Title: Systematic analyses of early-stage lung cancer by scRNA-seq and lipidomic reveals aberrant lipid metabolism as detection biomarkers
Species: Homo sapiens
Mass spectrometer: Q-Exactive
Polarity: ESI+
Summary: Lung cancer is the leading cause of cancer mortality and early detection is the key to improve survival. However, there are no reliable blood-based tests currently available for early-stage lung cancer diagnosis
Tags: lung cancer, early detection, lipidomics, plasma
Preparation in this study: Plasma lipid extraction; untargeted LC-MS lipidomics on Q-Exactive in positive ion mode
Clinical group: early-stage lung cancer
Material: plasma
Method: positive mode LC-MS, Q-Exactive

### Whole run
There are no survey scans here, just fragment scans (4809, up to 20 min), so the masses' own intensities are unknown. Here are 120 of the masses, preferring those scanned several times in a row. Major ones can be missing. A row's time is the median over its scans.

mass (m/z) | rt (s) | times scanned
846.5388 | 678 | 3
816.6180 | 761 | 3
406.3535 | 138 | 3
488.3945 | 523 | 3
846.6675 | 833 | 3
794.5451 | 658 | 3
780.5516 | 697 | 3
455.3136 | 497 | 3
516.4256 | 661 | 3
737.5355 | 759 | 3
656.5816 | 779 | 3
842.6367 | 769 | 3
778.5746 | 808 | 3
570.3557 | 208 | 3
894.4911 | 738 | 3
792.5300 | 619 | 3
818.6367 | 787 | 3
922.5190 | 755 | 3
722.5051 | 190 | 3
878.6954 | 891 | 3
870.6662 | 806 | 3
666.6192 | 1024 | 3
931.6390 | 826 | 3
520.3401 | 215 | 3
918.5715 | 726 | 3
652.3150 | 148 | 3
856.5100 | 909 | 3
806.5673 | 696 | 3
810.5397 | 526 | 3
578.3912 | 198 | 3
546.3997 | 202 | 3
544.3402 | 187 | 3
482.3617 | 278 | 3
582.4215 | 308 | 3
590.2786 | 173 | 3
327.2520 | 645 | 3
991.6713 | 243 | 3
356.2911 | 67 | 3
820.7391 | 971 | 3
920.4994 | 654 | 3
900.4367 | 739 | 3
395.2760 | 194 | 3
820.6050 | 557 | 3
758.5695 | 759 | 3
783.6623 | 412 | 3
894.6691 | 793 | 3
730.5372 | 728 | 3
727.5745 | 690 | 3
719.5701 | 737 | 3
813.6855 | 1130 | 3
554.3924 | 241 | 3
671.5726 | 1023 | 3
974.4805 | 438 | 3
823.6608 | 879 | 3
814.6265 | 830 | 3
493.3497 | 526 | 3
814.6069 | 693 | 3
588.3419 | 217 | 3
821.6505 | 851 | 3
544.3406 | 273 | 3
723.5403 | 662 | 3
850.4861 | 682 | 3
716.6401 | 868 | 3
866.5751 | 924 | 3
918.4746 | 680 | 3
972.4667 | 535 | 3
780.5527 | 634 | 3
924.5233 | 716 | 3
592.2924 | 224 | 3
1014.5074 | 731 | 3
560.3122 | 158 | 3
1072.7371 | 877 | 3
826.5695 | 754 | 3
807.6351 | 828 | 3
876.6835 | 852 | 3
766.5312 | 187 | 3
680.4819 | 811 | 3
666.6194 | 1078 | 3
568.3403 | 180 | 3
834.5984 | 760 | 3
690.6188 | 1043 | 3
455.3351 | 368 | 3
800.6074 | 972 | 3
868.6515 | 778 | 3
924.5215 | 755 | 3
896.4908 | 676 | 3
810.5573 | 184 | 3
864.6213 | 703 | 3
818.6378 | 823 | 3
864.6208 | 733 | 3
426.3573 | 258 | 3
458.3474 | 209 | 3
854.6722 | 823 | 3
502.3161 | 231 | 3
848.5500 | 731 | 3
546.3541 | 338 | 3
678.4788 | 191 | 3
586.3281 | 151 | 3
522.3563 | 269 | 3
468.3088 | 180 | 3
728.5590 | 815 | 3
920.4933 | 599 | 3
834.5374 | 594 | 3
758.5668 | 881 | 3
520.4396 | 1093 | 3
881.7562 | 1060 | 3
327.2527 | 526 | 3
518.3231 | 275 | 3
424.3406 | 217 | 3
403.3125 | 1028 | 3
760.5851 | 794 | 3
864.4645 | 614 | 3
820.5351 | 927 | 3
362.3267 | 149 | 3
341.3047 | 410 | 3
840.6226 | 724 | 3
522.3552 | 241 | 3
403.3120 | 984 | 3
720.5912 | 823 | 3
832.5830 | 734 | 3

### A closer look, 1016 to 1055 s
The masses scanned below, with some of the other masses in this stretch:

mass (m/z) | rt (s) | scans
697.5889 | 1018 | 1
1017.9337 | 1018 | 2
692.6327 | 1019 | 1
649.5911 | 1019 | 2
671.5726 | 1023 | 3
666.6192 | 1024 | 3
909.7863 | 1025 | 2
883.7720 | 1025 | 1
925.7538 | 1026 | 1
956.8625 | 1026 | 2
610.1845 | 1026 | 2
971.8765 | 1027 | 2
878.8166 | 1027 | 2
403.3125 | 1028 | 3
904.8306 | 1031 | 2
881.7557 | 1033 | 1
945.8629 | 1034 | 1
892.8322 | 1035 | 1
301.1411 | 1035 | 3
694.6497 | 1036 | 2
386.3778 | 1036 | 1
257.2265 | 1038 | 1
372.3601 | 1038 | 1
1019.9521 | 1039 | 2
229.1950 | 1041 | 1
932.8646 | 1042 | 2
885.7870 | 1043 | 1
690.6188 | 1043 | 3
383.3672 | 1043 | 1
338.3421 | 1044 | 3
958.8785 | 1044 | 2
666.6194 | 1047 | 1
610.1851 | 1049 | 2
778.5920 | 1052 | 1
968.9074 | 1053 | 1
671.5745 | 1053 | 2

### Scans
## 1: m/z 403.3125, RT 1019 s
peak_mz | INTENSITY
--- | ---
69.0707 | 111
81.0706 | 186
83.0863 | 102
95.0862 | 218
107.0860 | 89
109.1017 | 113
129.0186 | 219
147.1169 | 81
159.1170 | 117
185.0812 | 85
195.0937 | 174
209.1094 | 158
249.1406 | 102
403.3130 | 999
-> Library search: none. Formula: undetermined. By mass alone: 109.1017 C8H13+, 107.0860 C8H11+, 95.0862 C7H11+, 83.0863 C6H11+, 81.0706 C6H9+, 69.0707 C5H9+.

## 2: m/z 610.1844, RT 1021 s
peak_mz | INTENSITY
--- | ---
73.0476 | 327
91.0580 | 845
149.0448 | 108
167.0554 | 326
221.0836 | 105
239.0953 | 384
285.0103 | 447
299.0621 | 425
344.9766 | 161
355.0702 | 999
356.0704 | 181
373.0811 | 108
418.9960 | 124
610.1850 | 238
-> Reads as siloxane background ion.

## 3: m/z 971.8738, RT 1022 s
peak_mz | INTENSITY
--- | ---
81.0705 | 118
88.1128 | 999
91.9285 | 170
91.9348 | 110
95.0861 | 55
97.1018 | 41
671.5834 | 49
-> Tentative composition C61H115N2O6+. Another ion of the same compound would help confirm this.
Peak formulas, by exact mass: 81.0705 = C6H9+; 88.1128 = C5H14N+; 95.0861 = C7H11+; 97.1018 = C7H13+

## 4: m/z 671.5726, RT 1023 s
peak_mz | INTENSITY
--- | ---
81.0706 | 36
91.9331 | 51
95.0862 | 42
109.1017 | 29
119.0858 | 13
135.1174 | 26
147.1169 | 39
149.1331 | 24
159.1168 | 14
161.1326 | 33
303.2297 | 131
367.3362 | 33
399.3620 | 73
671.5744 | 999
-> C45H76NaO2+; most likely C45H76O2 as [M+Na]+. No structure assigned. Class: Steroids and steroid derivatives.
Peak formulas, by exact mass: 81.0706 = C6H9+; 95.0862 = C7H11+; 109.1017 = C8H13+; 119.0858 = C9H11+; 135.1174 = C10H15+; 147.1169 = C11H15+; 149.1331 = C11H17+; 159.1168 = C12H15+; 161.1326 = C12H17+; 303.2297 = C18H32NaO2+; 671.5744 = C45H76NaO2+ (precursor)

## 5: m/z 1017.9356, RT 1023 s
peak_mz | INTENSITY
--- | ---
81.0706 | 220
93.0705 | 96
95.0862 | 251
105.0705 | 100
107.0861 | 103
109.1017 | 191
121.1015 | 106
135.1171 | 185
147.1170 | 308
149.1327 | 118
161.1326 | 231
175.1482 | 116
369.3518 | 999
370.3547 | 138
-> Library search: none. Formula: undetermined. By mass alone: 121.1015 C9H13+, 109.1017 C8H13+, 107.0861 C8H11+, 105.0705 C8H9+, 95.0862 C7H11+, 93.0705 C7H9+, 81.0706 C6H9+.

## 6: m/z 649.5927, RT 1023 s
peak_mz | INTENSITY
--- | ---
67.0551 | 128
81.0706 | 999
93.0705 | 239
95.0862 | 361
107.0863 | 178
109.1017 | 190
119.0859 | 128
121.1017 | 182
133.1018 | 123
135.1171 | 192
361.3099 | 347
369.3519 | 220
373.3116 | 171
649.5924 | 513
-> Elutes with scan 4, and the two masses fit one molecule, C45H76O2, as [M+Na]+ there and [M+H]+ here. Tentatively the lipid CE 18:2 (C45H76O2, [M+H]+).
Peak formulas, by exact mass: 67.0551 = C5H7+; 81.0706 = C6H9+; 93.0705 = C7H9+; 95.0862 = C7H11+; 107.0863 = C8H11+; 109.1017 = C8H13+; 119.0859 = C9H11+; 121.1017 = C9H13+; 133.1018 = C10H13+; 135.1171 = C10H15+; 361.3099 = C24H41O2+; 369.3519 = C27H45+; 373.3116 = C25H41O2+; 649.5924 = C45H77O2+ (precursor)

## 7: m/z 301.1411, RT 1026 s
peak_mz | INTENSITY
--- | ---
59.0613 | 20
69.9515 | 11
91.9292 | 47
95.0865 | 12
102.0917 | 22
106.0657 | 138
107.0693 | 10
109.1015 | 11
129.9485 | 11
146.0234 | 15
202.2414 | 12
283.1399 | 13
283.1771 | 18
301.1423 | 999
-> Tentative composition C16H22NaO4+. A better scan would help confirm this.

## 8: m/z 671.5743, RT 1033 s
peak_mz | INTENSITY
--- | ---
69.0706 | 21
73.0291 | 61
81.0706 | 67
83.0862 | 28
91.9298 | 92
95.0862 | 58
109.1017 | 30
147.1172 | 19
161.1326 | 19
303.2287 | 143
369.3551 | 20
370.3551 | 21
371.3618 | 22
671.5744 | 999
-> Appears at about the same time as scan 6, and the two masses fit one molecule, C45H76O2, as [M+H]+ there and [M+Na]+ here. Tentatively the lipid CE 18:2 (C45H76O2, [M+Na]+).
Peak formulas, by exact mass: 69.0706 = C5H9+; 73.0291 = C3H5O2+; 81.0706 = C6H9+; 83.0862 = C6H11+; 95.0862 = C7H11+; 109.1017 = C8H13+; 147.1172 = C11H15+; 161.1326 = C12H17+; 303.2287 = C18H32NaO2+; 369.3551 = C27H45+; 671.5744 = C45H76NaO2+ (precursor)

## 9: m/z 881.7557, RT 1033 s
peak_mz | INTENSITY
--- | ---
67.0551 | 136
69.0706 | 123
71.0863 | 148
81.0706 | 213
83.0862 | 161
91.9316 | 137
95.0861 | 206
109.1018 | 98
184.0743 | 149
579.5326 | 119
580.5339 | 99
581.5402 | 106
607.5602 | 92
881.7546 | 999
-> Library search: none. Formula: undetermined. By mass alone: 109.1018 C8H13+, 95.0861 C7H11+, 83.0862 C6H11+, 81.0706 C6H9+, 71.0863 C5H11+, 69.0706 C5H9+, 67.0551 C5H7+.

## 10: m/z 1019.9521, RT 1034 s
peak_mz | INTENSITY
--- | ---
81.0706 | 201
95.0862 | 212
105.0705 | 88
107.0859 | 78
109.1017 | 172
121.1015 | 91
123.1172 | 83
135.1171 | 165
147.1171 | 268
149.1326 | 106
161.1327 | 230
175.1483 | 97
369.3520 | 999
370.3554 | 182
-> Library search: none. Formula: undetermined. By mass alone: 123.1172 C9H15+, 109.1017 C8H13+, 107.0859 C8H11+, 105.0705 C8H9+, 95.0862 C7H11+, 81.0706 C6H9+.

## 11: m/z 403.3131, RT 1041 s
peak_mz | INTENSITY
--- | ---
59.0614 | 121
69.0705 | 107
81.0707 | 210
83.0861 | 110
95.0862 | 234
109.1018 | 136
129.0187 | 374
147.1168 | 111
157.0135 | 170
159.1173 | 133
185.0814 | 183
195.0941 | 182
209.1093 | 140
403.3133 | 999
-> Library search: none. Formula: undetermined. By mass alone: 109.1018 C8H13+, 95.0862 C7H11+, 83.0861 C6H11+, 81.0707 C6H9+, 69.0705 C5H9+, 59.0614 C2H7N2+.

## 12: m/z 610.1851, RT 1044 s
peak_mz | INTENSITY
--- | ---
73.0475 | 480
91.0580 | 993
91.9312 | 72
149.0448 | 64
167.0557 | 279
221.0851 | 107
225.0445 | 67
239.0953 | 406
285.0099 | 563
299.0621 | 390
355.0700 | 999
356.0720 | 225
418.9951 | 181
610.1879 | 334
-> Reads as siloxane background ion.

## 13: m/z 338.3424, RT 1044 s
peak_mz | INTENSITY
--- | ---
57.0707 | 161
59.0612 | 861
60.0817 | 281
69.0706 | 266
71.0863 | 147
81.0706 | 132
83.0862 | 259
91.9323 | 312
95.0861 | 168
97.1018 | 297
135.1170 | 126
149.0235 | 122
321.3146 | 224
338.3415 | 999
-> C22H44NO+; most likely C22H43NO as [M+H]+. No structure assigned.
Peak formulas, by exact mass: 57.0707 = C4H9+; 60.0817 = C3H10N+; 69.0706 = C5H9+; 71.0863 = C5H11+; 81.0706 = C6H9+; 83.0862 = C6H11+; 95.0861 = C7H11+; 97.1018 = C7H13+; 135.1170 = C10H15+; 321.3146 = C22H41O+ (NH3 lost); 338.3415 = C22H44NO+ (precursor)

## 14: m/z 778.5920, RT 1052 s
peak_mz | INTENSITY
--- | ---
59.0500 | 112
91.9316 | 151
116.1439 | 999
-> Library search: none. Formula: undetermined. By mass alone: 116.1439 C7H18N+, 59.0500 C3H7O+.

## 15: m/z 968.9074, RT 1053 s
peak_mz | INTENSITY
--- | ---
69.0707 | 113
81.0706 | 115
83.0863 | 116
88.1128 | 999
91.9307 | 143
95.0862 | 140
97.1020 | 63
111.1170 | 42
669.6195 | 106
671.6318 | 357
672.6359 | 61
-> Tentative composition C63H118NO5+. Another ion of the same compound would help confirm this.
Peak formulas, by exact mass: 69.0707 = C5H9+; 81.0706 = C6H9+; 83.0863 = C6H11+; 88.1128 = C5H14N+; 95.0862 = C7H11+; 97.1020 = C7H13+; 111.1170 = C8H15+; 669.6195 = C45H81O3+; 671.6318 = C45H83O3+

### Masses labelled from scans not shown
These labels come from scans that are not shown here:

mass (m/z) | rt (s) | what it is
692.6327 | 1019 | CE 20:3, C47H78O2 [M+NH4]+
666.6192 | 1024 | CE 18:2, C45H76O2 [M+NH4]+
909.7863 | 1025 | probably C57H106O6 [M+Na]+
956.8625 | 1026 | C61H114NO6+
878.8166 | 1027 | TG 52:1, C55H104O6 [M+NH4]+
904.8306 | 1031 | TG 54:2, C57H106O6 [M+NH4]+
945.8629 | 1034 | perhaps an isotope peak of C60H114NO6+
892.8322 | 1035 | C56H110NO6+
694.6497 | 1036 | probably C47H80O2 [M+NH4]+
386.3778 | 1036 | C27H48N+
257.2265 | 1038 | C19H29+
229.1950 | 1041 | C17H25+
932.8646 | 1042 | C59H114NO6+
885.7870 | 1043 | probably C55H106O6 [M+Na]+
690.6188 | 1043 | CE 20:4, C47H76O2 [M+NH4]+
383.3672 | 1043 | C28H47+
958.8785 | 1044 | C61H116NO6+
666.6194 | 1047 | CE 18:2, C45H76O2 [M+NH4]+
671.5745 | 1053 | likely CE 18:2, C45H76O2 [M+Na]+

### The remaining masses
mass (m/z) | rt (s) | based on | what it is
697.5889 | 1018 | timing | probably [M+Na]+ of the molecule that gives 692.6327 (CE 20:3)
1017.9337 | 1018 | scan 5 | unknown
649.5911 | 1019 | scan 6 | tentatively CE 18:2, C45H76O2 [M+H]+
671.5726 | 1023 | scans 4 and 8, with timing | probably [M+Na]+ of the molecule that gives 666.6192 (CE 18:2)
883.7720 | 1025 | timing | probably [M+Na]+ of the molecule that gives 878.8166 (TG 52:1)
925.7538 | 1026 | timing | probably [M+K]+ of the molecule that gives 909.7863 (C57H106O6)
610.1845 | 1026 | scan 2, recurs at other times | probably a siloxane background ion (perhaps background, or a peak's tail)
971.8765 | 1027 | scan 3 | tentatively C61H115N2O6+
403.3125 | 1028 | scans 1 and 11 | unknown
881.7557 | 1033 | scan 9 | unknown
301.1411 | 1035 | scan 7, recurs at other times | tentatively C16H22NaO4+ (perhaps background, or a peak's tail)
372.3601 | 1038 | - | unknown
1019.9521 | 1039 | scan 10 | unknown
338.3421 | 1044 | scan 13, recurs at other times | probably C22H43NO [M+H]+ (perhaps background, or a peak's tail)
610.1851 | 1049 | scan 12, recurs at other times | probably a siloxane background ion (perhaps background, or a peak's tail)
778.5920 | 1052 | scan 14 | unknown
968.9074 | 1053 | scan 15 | tentatively C63H118NO5+

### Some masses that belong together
- At 1019 s, 2 masses probably come from one molecule, CE 20:3 (C47H78O2): 692.6327 [M+NH4]+ and 697.5889 [M+Na]+.
- At 1024 s, 2 masses probably come from one molecule, CE 18:2 (C45H76O2): 666.6192 [M+NH4]+ and 671.5726 [M+Na]+.
- At 1025 s, 2 masses probably come from one molecule, C57H106O6: 909.7863 [M+Na]+ and 925.7538 [M+K]+.
- At 1027 s, 2 masses probably come from one molecule, TG 52:1 (C55H104O6): 878.8166 [M+NH4]+ and 883.7720 [M+Na]+.